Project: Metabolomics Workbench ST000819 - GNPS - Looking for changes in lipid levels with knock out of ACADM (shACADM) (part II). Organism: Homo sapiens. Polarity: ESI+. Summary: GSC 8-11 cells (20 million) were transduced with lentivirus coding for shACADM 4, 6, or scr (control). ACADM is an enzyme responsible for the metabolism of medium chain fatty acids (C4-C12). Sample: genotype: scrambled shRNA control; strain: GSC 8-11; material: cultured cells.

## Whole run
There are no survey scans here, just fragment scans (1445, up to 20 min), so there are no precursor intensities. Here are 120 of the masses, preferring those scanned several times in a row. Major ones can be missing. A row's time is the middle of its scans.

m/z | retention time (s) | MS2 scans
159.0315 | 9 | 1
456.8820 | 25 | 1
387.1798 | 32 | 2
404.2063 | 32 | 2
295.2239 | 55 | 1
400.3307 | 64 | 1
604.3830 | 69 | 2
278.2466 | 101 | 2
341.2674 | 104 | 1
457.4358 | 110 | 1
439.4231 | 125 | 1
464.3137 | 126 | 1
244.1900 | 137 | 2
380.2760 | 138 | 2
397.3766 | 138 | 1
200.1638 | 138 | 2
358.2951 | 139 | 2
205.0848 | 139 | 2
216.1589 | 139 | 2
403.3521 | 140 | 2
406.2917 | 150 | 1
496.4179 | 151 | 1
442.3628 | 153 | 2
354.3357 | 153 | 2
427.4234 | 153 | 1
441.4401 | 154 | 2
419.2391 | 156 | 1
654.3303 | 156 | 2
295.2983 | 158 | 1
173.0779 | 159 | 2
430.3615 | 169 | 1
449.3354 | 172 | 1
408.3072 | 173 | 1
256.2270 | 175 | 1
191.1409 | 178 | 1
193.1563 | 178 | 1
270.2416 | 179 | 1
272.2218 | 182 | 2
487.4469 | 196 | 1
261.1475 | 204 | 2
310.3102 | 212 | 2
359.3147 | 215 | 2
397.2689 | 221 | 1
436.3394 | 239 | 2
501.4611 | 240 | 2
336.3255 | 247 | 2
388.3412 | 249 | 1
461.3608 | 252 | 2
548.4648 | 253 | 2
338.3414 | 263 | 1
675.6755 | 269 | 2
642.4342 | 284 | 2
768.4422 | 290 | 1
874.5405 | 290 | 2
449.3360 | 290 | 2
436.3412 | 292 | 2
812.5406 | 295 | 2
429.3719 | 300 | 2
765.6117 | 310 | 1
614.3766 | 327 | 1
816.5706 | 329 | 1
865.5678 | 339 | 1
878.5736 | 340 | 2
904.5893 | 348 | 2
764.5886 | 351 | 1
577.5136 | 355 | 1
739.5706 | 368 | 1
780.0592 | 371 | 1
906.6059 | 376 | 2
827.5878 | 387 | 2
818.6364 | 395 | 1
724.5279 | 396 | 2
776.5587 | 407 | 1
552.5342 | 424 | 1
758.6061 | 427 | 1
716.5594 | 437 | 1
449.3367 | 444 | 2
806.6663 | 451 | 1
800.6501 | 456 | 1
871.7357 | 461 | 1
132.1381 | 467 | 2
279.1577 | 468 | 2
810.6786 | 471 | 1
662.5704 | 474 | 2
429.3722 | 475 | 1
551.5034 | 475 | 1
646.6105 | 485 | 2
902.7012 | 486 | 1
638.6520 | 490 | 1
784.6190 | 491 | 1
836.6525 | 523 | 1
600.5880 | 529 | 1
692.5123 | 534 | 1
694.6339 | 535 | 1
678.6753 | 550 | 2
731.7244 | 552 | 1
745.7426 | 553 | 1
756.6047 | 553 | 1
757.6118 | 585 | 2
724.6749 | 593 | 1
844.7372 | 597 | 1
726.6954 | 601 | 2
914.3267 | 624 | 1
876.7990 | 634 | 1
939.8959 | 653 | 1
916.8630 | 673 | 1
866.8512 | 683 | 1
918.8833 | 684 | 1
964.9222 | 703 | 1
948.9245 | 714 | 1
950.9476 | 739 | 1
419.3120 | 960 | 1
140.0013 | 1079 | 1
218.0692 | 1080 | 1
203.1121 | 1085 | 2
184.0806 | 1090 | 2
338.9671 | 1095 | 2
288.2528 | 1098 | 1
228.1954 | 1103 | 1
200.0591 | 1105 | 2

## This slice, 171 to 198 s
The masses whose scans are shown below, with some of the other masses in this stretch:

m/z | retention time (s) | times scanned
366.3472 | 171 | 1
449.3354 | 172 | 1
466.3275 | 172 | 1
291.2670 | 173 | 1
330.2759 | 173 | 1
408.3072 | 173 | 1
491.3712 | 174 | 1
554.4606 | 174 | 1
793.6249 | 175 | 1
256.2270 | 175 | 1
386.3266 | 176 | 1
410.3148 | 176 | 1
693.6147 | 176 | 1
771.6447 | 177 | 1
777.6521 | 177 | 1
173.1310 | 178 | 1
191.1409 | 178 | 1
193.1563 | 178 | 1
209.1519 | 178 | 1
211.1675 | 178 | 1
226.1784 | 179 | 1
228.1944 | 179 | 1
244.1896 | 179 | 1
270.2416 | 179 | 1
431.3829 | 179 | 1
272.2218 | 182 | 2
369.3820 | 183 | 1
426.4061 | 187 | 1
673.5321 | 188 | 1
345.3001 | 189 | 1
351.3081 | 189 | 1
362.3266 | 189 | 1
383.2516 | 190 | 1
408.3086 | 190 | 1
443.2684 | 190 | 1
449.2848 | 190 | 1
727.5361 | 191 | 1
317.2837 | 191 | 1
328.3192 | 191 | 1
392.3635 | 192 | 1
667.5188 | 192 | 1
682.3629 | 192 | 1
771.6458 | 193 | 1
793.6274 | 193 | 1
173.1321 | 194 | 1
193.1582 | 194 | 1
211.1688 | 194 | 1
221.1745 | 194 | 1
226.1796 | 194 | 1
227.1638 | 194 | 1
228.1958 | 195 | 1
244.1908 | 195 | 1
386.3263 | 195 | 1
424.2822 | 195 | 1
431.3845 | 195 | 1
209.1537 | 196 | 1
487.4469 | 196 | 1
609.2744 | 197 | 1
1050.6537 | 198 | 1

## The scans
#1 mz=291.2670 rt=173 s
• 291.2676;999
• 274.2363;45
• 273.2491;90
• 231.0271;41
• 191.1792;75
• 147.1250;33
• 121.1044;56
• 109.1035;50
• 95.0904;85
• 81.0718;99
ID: Composition C20H35O+; not identified further.

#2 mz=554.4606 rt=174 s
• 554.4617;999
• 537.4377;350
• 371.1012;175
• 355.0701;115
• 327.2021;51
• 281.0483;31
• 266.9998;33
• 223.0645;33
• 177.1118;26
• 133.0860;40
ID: Tentatively CCCCCCCCCCCCCCCOCCOCCOCCOCCOCCOCCOCCO or a related isomer (C29H60O8, [M+NH4]+). Class: Organooxygen compounds.
Peak formulas, by exact mass: 554.4617 C29H64NO8+ precursor; 537.4377 C29H61O8+ (NH3 lost); 327.2021 C14H31O8+

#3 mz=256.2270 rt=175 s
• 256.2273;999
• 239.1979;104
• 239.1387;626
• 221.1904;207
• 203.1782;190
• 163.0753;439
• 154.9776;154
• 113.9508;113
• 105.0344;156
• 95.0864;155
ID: Ion formula probably C15H30NO2+.

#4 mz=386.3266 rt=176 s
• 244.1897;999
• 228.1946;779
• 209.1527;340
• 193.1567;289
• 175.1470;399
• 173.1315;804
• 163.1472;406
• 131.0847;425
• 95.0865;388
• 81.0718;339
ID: Ion formula probably C22H44NO4+. This scan alone may not settle the call.
Peak formulas, by exact mass: 244.1897 C13H26NO3+ (C9H18O lost); 228.1946 C13H26NO2+ (C9H18O2 lost); 209.1527 C13H21O2+; 175.1470 C13H19+; 173.1315 C13H17+; 163.1472 C12H19+; 131.0847 C10H11+; 95.0865 C7H11+

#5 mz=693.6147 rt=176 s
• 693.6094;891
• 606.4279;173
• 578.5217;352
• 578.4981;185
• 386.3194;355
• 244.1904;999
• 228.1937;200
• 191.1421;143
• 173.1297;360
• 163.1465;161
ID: Unassigned.

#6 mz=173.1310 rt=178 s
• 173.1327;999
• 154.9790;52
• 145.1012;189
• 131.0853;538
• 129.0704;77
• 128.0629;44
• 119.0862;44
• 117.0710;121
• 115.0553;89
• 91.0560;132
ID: Composition C13H17+; not identified further.
Peak formulas, by exact mass: 173.1327 C13H17+ precursor; 145.1012 C11H13+ (C2H4 lost); 131.0853 C10H11+ (C3H6 lost); 129.0704 C10H9+ (C3H8 lost); 119.0862 C9H11+ (C4H6 lost); 115.0553 C9H7+ (C4H10 lost)

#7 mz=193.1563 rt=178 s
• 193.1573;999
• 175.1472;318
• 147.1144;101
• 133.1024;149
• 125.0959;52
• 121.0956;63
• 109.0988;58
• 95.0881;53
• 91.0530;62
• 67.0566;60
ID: Mass differences fit C2H6O to 147.1144.

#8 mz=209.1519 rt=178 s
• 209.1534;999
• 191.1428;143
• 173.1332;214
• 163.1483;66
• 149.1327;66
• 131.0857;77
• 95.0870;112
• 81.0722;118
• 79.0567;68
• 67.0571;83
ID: Composition C13H21O2+; not identified further. This scan alone may not settle the call.
Peak formulas, by exact mass: 209.1534 C13H21O2+ precursor; 191.1428 C13H19O+ (H2O lost); 173.1332 C13H17+ (2 H2O lost); 163.1483 C12H19+ (CH2O2 lost); 149.1327 C11H17+ (C2H4O2 lost); 131.0857 C10H11+

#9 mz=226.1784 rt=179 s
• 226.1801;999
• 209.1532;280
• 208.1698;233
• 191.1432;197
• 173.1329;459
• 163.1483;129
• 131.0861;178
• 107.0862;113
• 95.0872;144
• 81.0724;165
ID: Composition C13H24NO2+; not identified further.
Peak formulas, by exact mass: 226.1801 C13H24NO2+ precursor; 209.1532 C13H21O2+ (NH3 lost); 208.1698 C13H22NO+ (H2O lost); 191.1432 C13H19O+ (H2O + NH3 lost); 173.1329 C13H17+ (2 H2O + NH3 lost); 163.1483 C12H19+ (CH5NO2 lost); 131.0861 C10H11+; 107.0862 C8H11+ (C5H13NO2 lost)

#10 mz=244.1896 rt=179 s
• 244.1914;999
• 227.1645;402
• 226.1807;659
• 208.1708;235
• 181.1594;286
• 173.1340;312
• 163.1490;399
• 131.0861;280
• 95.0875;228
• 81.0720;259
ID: Composition C13H26NO3+; not identified further.
Peak formulas, by exact mass: 244.1914 C13H26NO3+ precursor; 227.1645 C13H23O3+ (NH3 lost); 226.1807 C13H24NO2+ (H2O lost); 208.1708 C13H22NO+ (2 H2O lost); 181.1594 C12H21O+ (CH5NO2 lost); 163.1490 C12H19+; 131.0861 C10H11+

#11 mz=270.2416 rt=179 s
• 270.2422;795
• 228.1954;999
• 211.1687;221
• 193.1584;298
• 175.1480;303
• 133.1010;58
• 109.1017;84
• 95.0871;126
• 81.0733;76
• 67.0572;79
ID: Composition C16H32NO2+; not identified further.
Peak formulas, by exact mass: 270.2422 C16H32NO2+ precursor; 228.1954 C13H26NO2+ (C3H6 lost); 211.1687 C13H23O2+ (C3H9N lost); 193.1584 C13H21O+; 175.1480 C13H19+; 133.1010 C10H13+; 109.1017 C8H13+ (C8H19NO2 lost)

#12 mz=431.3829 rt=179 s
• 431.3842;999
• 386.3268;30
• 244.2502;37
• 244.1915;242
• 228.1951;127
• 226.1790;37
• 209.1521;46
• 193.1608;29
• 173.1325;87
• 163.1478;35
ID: Tentative formulas, best first: C24H51N2O4+, score 0.47. Mass differences fit C2H7N to 386.3268. By mass alone: 173.1325 C13H17+, 163.1478 C12H19+.

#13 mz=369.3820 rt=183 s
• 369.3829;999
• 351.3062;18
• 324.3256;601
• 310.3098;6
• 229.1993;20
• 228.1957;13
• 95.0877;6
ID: Ion C23H49N2O+, likely [M+H]+ of C23H48N2O; structure open.
Peak formulas, by exact mass: 369.3829 C23H49N2O+ precursor; 324.3256 C21H42NO+ (C2H7N lost)
Possible structures for C23H48N2O [M+H]+ (probability): Stearamidopropyl dimethylamine, CCCCCCCCCCCCCCCCCC(=O)NCCCN(C)C 0.43; N-[3-(dimethylamino)propyl]-16-methylheptadecanamide, CC(C)CCCCCCCCCCCCCCC(=O)NCCCN(C)C 0.28; N-[1-(dimethylamino)propan-2-yl]octadecanamide, CCCCCCCCCCCCCCCCCC(=O)NC(C)CN(C)C 0.07; something else 0.22

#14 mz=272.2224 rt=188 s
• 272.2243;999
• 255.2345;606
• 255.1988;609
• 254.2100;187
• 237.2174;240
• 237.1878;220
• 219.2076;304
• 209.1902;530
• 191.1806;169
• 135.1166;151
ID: Unassigned.

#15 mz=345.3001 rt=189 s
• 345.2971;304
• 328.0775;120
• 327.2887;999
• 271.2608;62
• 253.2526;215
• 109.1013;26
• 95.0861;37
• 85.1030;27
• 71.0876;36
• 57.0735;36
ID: A weak lead: MG 17:0, C20H40O4, [M+H]+.
Peak formulas, by exact mass: 345.2971 C20H41O4+ precursor; 327.2887 C20H39O3+ (H2O lost); 271.2608 C17H35O2+ (C3H6O2 lost); 253.2526 C17H33O+ (C3H8O3 lost)

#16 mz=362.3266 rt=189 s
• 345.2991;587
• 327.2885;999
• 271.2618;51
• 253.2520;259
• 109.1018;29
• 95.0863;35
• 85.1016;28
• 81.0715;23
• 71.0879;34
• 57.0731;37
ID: Comes out with scan 15, and the two masses fit one molecule, C20H40O4, as [M+H]+ there and [M+NH4]+ here. Probably MG 17:0, C20H40O4, as [M+NH4]+.
Peak formulas, by exact mass: 345.2991 C20H41O4+ (NH3 lost); 327.2885 C20H39O3+ (H2O + NH3 lost); 271.2618 C17H35O2+ (C3H9NO2 lost); 253.2520 C17H33O+

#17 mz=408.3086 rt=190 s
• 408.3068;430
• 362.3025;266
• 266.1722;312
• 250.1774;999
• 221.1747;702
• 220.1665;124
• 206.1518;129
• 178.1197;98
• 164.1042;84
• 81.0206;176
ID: Ion formula probably C24H42NO4+. This scan alone may not settle the call.
Peak formulas, by exact mass: 408.3068 C24H42NO4+ precursor; 362.3025 C23H40NO2+ (CH2O2 lost); 221.1747 C11H25O4+ (C13H17N lost)

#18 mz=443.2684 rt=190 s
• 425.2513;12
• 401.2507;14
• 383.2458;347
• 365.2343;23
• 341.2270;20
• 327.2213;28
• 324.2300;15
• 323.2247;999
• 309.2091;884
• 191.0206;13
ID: Tentative formulas, best first: C29H35N2O2+, score 0.44. Mass differences fit C2H4O2 to 383.2458.

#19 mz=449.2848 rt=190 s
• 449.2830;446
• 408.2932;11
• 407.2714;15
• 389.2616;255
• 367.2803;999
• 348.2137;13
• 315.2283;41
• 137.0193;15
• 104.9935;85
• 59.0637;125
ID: Tentative formulas, best first: C21H41N2O8+, score 0.19.

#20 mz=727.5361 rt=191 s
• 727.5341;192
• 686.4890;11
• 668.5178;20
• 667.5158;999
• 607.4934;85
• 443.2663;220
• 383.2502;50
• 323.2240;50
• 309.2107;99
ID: Tentative formulas, best first: C40H76N2O7P+, score 0.23. Mass differences fit C2H4O2 to 667.5158.

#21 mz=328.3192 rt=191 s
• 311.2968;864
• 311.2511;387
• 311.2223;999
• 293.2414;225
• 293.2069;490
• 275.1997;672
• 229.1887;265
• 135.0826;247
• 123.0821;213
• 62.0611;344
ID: Ion formula probably C20H42NO2+.

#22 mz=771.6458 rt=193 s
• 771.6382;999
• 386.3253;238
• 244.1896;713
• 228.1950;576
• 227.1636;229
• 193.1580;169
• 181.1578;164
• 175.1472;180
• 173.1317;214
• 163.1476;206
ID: By mass alone: 163.1476 C12H19+.

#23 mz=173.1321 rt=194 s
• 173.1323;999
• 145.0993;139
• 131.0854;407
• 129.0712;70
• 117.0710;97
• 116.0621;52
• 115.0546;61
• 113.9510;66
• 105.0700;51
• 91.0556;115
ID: Composition C13H17+; not identified further. Possibly formed in the source.
Peak formulas, by exact mass: 173.1323 C13H17+ precursor; 131.0854 C10H11+ (C3H6 lost); 116.0621 C9H8+•; 115.0546 C9H7+ (C4H10 lost); 105.0700 C8H9+ (C5H8 lost)

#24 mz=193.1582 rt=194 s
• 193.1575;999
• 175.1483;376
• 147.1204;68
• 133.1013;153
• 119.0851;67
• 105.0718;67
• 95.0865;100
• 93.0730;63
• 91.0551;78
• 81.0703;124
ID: Ion formula probably C13H21O+. This scan alone may not settle the call.
Peak formulas, by exact mass: 193.1575 C13H21O+ precursor; 175.1483 C13H19+ (H2O lost); 133.1013 C10H13+ (C3H8O lost); 119.0851 C9H11+ (C4H10O lost); 95.0865 C7H11+ (C6H10O lost); 91.0551 C7H7+ (C6H14O lost); 81.0703 C6H9+ (C7H12O lost)

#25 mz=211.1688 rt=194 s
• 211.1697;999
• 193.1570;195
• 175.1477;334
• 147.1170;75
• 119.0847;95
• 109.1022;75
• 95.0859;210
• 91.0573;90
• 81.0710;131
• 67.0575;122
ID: Composition C13H23O2+; not identified further. This scan alone may not settle the call.

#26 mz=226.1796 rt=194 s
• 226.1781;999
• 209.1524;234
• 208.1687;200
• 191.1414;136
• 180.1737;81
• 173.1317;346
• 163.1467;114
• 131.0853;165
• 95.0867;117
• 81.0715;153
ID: Composition C13H24NO2+; not identified further.
Peak formulas, by exact mass: 226.1781 C13H24NO2+ precursor; 209.1524 C13H21O2+ (NH3 lost); 208.1687 C13H22NO+ (H2O lost); 191.1414 C13H19O+ (H2O + NH3 lost); 180.1737 C12H22N+ (CH2O2 lost); 173.1317 C13H17+ (2 H2O + NH3 lost); 131.0853 C10H11+

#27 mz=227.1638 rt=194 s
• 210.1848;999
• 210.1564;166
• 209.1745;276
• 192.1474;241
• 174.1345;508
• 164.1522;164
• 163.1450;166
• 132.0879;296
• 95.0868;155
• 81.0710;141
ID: Composition C13H23O3+; not identified further. Another ion of the same compound would help confirm this. Much of the strong signal is not assigned to this ion.

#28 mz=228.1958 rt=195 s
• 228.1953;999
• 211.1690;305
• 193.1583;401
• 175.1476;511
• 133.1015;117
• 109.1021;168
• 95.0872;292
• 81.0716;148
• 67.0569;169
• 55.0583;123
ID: Composition C13H26NO2+; not identified further. Class: Fatty Acyls.
Peak formulas, by exact mass: 228.1953 C13H26NO2+ precursor; 211.1690 C13H23O2+ (NH3 lost); 193.1583 C13H21O+ (H2O + NH3 lost); 175.1476 C13H19+ (2 H2O + NH3 lost); 133.1015 C10H13+; 109.1021 C8H13+ (C5H13NO2 lost)

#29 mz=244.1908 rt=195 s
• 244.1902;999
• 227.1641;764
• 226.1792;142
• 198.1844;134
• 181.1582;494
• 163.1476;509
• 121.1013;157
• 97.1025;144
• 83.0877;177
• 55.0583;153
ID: Composition C13H26NO3+; not identified further. Class: Fatty Acyls.
Peak formulas, by exact mass: 244.1902 C13H26NO3+ precursor; 227.1641 C13H23O3+ (NH3 lost); 226.1792 C13H24NO2+ (H2O lost); 198.1844 C12H24NO+ (CH2O2 lost); 181.1582 C12H21O+ (CH5NO2 lost); 163.1476 C12H19+; 121.1013 C9H13+
Possible structures for C13H25NO3 [M+H]+ (probability): 13-amino-13-oxotridecanoic acid, NC(=O)CCCCCCCCCCCC(=O)O (in silico) 0.11; something else 0.89

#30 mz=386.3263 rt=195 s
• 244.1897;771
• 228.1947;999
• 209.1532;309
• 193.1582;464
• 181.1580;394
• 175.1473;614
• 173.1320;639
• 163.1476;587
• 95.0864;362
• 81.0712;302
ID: Ion formula probably C22H44NO4+. This scan alone may not settle the call.
Peak formulas, by exact mass: 244.1897 C13H26NO3+ (C9H18O lost); 228.1947 C13H26NO2+ (C9H18O2 lost); 209.1532 C13H21O2+; 193.1582 C13H21O+; 181.1580 C12H21O+; 175.1473 C13H19+; 173.1320 C13H17+; 163.1476 C12H19+; 95.0864 C7H11+

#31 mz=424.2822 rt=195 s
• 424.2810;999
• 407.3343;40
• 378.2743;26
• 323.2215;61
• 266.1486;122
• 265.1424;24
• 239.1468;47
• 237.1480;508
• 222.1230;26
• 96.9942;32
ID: Tentative formulas, best first: C22H38N3O5+, score 0.12.

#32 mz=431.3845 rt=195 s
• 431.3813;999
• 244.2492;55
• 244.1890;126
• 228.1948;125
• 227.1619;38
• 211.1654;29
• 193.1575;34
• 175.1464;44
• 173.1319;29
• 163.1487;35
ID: Tentative formulas, best first: C24H51N2O4+, score 0.08. By mass alone: 173.1319 C13H17+, 163.1487 C12H19+.

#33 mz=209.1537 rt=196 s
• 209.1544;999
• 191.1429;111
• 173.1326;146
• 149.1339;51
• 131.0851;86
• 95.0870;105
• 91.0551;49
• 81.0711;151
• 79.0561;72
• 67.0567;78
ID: Composition C13H21O2+; not identified further. Another ion of the same compound would help confirm this.

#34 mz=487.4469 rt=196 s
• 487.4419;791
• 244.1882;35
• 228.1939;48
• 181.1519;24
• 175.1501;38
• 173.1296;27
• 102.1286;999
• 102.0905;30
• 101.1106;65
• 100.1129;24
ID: Tentative formulas, best first: C28H59N2O4+, score 0.45. By mass alone: 102.1286 C6H16N+.

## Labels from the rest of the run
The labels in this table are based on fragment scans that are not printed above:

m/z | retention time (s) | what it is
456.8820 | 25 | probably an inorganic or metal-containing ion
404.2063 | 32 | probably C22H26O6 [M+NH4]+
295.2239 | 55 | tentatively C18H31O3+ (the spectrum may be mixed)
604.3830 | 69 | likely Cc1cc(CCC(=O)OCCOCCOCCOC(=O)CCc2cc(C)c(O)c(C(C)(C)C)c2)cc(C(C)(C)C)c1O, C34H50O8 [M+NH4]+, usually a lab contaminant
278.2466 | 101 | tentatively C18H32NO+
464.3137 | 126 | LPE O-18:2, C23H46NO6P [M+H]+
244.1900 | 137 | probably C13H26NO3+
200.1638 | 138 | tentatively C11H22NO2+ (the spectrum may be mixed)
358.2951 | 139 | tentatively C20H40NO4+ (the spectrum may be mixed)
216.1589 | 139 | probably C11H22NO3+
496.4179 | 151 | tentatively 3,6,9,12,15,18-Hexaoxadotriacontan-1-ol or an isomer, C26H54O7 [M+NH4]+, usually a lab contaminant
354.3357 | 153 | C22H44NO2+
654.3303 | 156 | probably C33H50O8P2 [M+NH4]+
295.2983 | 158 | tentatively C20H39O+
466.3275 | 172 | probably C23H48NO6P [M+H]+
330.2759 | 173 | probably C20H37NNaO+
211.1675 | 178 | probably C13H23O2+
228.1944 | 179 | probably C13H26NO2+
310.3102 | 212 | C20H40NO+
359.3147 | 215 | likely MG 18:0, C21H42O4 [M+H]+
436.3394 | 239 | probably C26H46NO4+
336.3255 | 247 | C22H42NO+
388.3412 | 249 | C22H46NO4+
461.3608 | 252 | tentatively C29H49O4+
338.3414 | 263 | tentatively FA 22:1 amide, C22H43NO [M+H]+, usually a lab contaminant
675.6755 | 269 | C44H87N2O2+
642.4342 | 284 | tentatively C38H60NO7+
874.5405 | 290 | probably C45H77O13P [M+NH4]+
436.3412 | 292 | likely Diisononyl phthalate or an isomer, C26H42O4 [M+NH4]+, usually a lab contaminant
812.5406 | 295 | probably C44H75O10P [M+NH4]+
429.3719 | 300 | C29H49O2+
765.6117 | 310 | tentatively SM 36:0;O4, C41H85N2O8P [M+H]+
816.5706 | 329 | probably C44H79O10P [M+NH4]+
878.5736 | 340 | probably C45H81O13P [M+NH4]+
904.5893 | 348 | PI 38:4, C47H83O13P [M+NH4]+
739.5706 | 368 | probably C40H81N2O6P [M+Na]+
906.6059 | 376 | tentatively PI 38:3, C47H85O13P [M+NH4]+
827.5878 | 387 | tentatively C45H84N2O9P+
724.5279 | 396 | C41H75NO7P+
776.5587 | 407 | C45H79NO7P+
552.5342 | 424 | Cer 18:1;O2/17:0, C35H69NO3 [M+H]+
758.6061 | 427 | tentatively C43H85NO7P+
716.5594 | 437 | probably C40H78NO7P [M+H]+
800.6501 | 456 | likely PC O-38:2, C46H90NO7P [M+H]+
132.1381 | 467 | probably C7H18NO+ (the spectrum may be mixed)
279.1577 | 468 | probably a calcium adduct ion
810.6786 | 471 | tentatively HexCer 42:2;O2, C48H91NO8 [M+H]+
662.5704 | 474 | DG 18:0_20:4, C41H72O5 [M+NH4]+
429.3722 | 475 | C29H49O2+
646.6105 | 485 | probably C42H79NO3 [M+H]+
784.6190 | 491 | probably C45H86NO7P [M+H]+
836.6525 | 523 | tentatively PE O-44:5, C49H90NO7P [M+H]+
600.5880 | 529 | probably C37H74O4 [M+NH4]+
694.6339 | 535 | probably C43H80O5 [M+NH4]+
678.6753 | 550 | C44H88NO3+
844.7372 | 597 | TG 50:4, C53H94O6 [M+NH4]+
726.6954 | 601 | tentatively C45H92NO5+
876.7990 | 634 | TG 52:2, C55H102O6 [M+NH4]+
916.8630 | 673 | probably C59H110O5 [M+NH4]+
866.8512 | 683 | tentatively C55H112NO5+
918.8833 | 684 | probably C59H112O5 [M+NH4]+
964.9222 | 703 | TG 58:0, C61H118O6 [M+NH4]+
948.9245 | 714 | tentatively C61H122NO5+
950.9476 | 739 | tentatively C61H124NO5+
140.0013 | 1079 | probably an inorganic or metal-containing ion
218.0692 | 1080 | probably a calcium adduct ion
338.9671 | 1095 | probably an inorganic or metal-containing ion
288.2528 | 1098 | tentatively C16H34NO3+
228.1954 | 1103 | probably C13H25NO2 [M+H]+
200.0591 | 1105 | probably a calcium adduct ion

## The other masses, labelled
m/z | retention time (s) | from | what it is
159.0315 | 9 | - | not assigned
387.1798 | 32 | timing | probably [M+H]+ of the molecule that gives 404.2063 (C22H26O6)
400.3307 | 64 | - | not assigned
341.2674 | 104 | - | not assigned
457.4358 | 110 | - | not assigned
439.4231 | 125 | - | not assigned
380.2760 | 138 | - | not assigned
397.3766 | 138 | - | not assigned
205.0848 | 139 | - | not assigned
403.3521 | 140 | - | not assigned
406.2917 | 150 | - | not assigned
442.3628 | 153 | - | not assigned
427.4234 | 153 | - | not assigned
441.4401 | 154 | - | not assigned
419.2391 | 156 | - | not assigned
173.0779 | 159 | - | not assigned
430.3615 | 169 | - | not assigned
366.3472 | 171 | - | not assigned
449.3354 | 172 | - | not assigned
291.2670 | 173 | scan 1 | probably C20H35O+
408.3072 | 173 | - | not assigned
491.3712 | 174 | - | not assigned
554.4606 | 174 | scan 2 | tentatively CCCCCCCCCCCCCCCOCCOCCOCCOCCOCCOCCOCCO or an isomer, C29H60O8 [M+NH4]+, usually a lab contaminant
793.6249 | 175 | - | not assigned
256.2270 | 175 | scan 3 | tentatively C15H30NO2+
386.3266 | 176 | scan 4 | tentatively C22H44NO4+
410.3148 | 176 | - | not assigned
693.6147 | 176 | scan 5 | not assigned
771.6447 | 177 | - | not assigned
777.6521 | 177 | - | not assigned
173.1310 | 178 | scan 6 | C13H17+
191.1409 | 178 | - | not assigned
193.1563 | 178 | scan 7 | not assigned
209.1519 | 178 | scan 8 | probably C13H21O2+
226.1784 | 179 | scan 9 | C13H24NO2+
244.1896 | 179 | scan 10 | C13H26NO3+
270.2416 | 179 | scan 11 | C16H32NO2+
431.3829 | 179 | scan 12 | not assigned
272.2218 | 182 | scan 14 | not assigned
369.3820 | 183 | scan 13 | probably C23H48N2O [M+H]+
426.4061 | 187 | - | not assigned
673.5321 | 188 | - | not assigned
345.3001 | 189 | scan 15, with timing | probably [M+H]+ of the molecule that gives 362.3266 (likely MG 17:0)
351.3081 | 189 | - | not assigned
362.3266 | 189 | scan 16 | likely MG 17:0, C20H40O4 [M+NH4]+
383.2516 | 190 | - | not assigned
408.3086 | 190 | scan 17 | tentatively C24H42NO4+
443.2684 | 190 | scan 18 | not assigned
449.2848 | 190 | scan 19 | not assigned
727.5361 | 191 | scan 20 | not assigned
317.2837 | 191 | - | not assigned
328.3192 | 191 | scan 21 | tentatively C20H42NO2+
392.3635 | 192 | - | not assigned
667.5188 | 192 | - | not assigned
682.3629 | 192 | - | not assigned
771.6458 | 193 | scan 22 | not assigned
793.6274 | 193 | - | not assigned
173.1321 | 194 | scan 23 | probably C13H17+
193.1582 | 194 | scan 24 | tentatively C13H21O+
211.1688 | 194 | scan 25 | probably C13H23O2+
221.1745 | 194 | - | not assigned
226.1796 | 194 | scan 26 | C13H24NO2+
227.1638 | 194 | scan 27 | probably C13H23O3+ (the spectrum may be mixed)
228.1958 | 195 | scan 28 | C13H26NO2+
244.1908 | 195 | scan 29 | C13H26NO3+
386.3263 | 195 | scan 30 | tentatively C22H44NO4+
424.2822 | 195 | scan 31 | not assigned
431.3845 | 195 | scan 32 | not assigned
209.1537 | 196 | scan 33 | probably C13H21O2+
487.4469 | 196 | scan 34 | not assigned
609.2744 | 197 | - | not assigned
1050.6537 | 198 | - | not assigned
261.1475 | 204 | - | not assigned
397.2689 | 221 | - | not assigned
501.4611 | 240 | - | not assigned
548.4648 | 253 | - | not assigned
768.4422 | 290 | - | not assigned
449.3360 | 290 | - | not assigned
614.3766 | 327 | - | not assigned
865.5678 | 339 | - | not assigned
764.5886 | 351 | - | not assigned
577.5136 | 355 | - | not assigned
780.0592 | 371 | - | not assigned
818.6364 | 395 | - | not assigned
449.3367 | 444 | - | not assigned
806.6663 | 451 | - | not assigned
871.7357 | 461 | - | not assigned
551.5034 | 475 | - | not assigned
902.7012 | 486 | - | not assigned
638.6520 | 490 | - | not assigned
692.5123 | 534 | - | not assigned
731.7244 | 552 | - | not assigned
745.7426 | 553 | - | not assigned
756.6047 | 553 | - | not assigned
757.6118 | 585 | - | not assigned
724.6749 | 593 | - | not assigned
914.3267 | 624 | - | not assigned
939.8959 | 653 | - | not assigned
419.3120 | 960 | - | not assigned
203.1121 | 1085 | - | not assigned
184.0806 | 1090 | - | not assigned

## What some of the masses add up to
- At 32 s, 2 masses probably come from one molecule, C22H26O6: 404.2063 [M+NH4]+ and 387.1798 [M+H]+.
- At 189 s, 2 masses probably come from one molecule, likely MG 17:0 (C20H40O4): 362.3266 [M+NH4]+ and 345.3001 [M+H]+.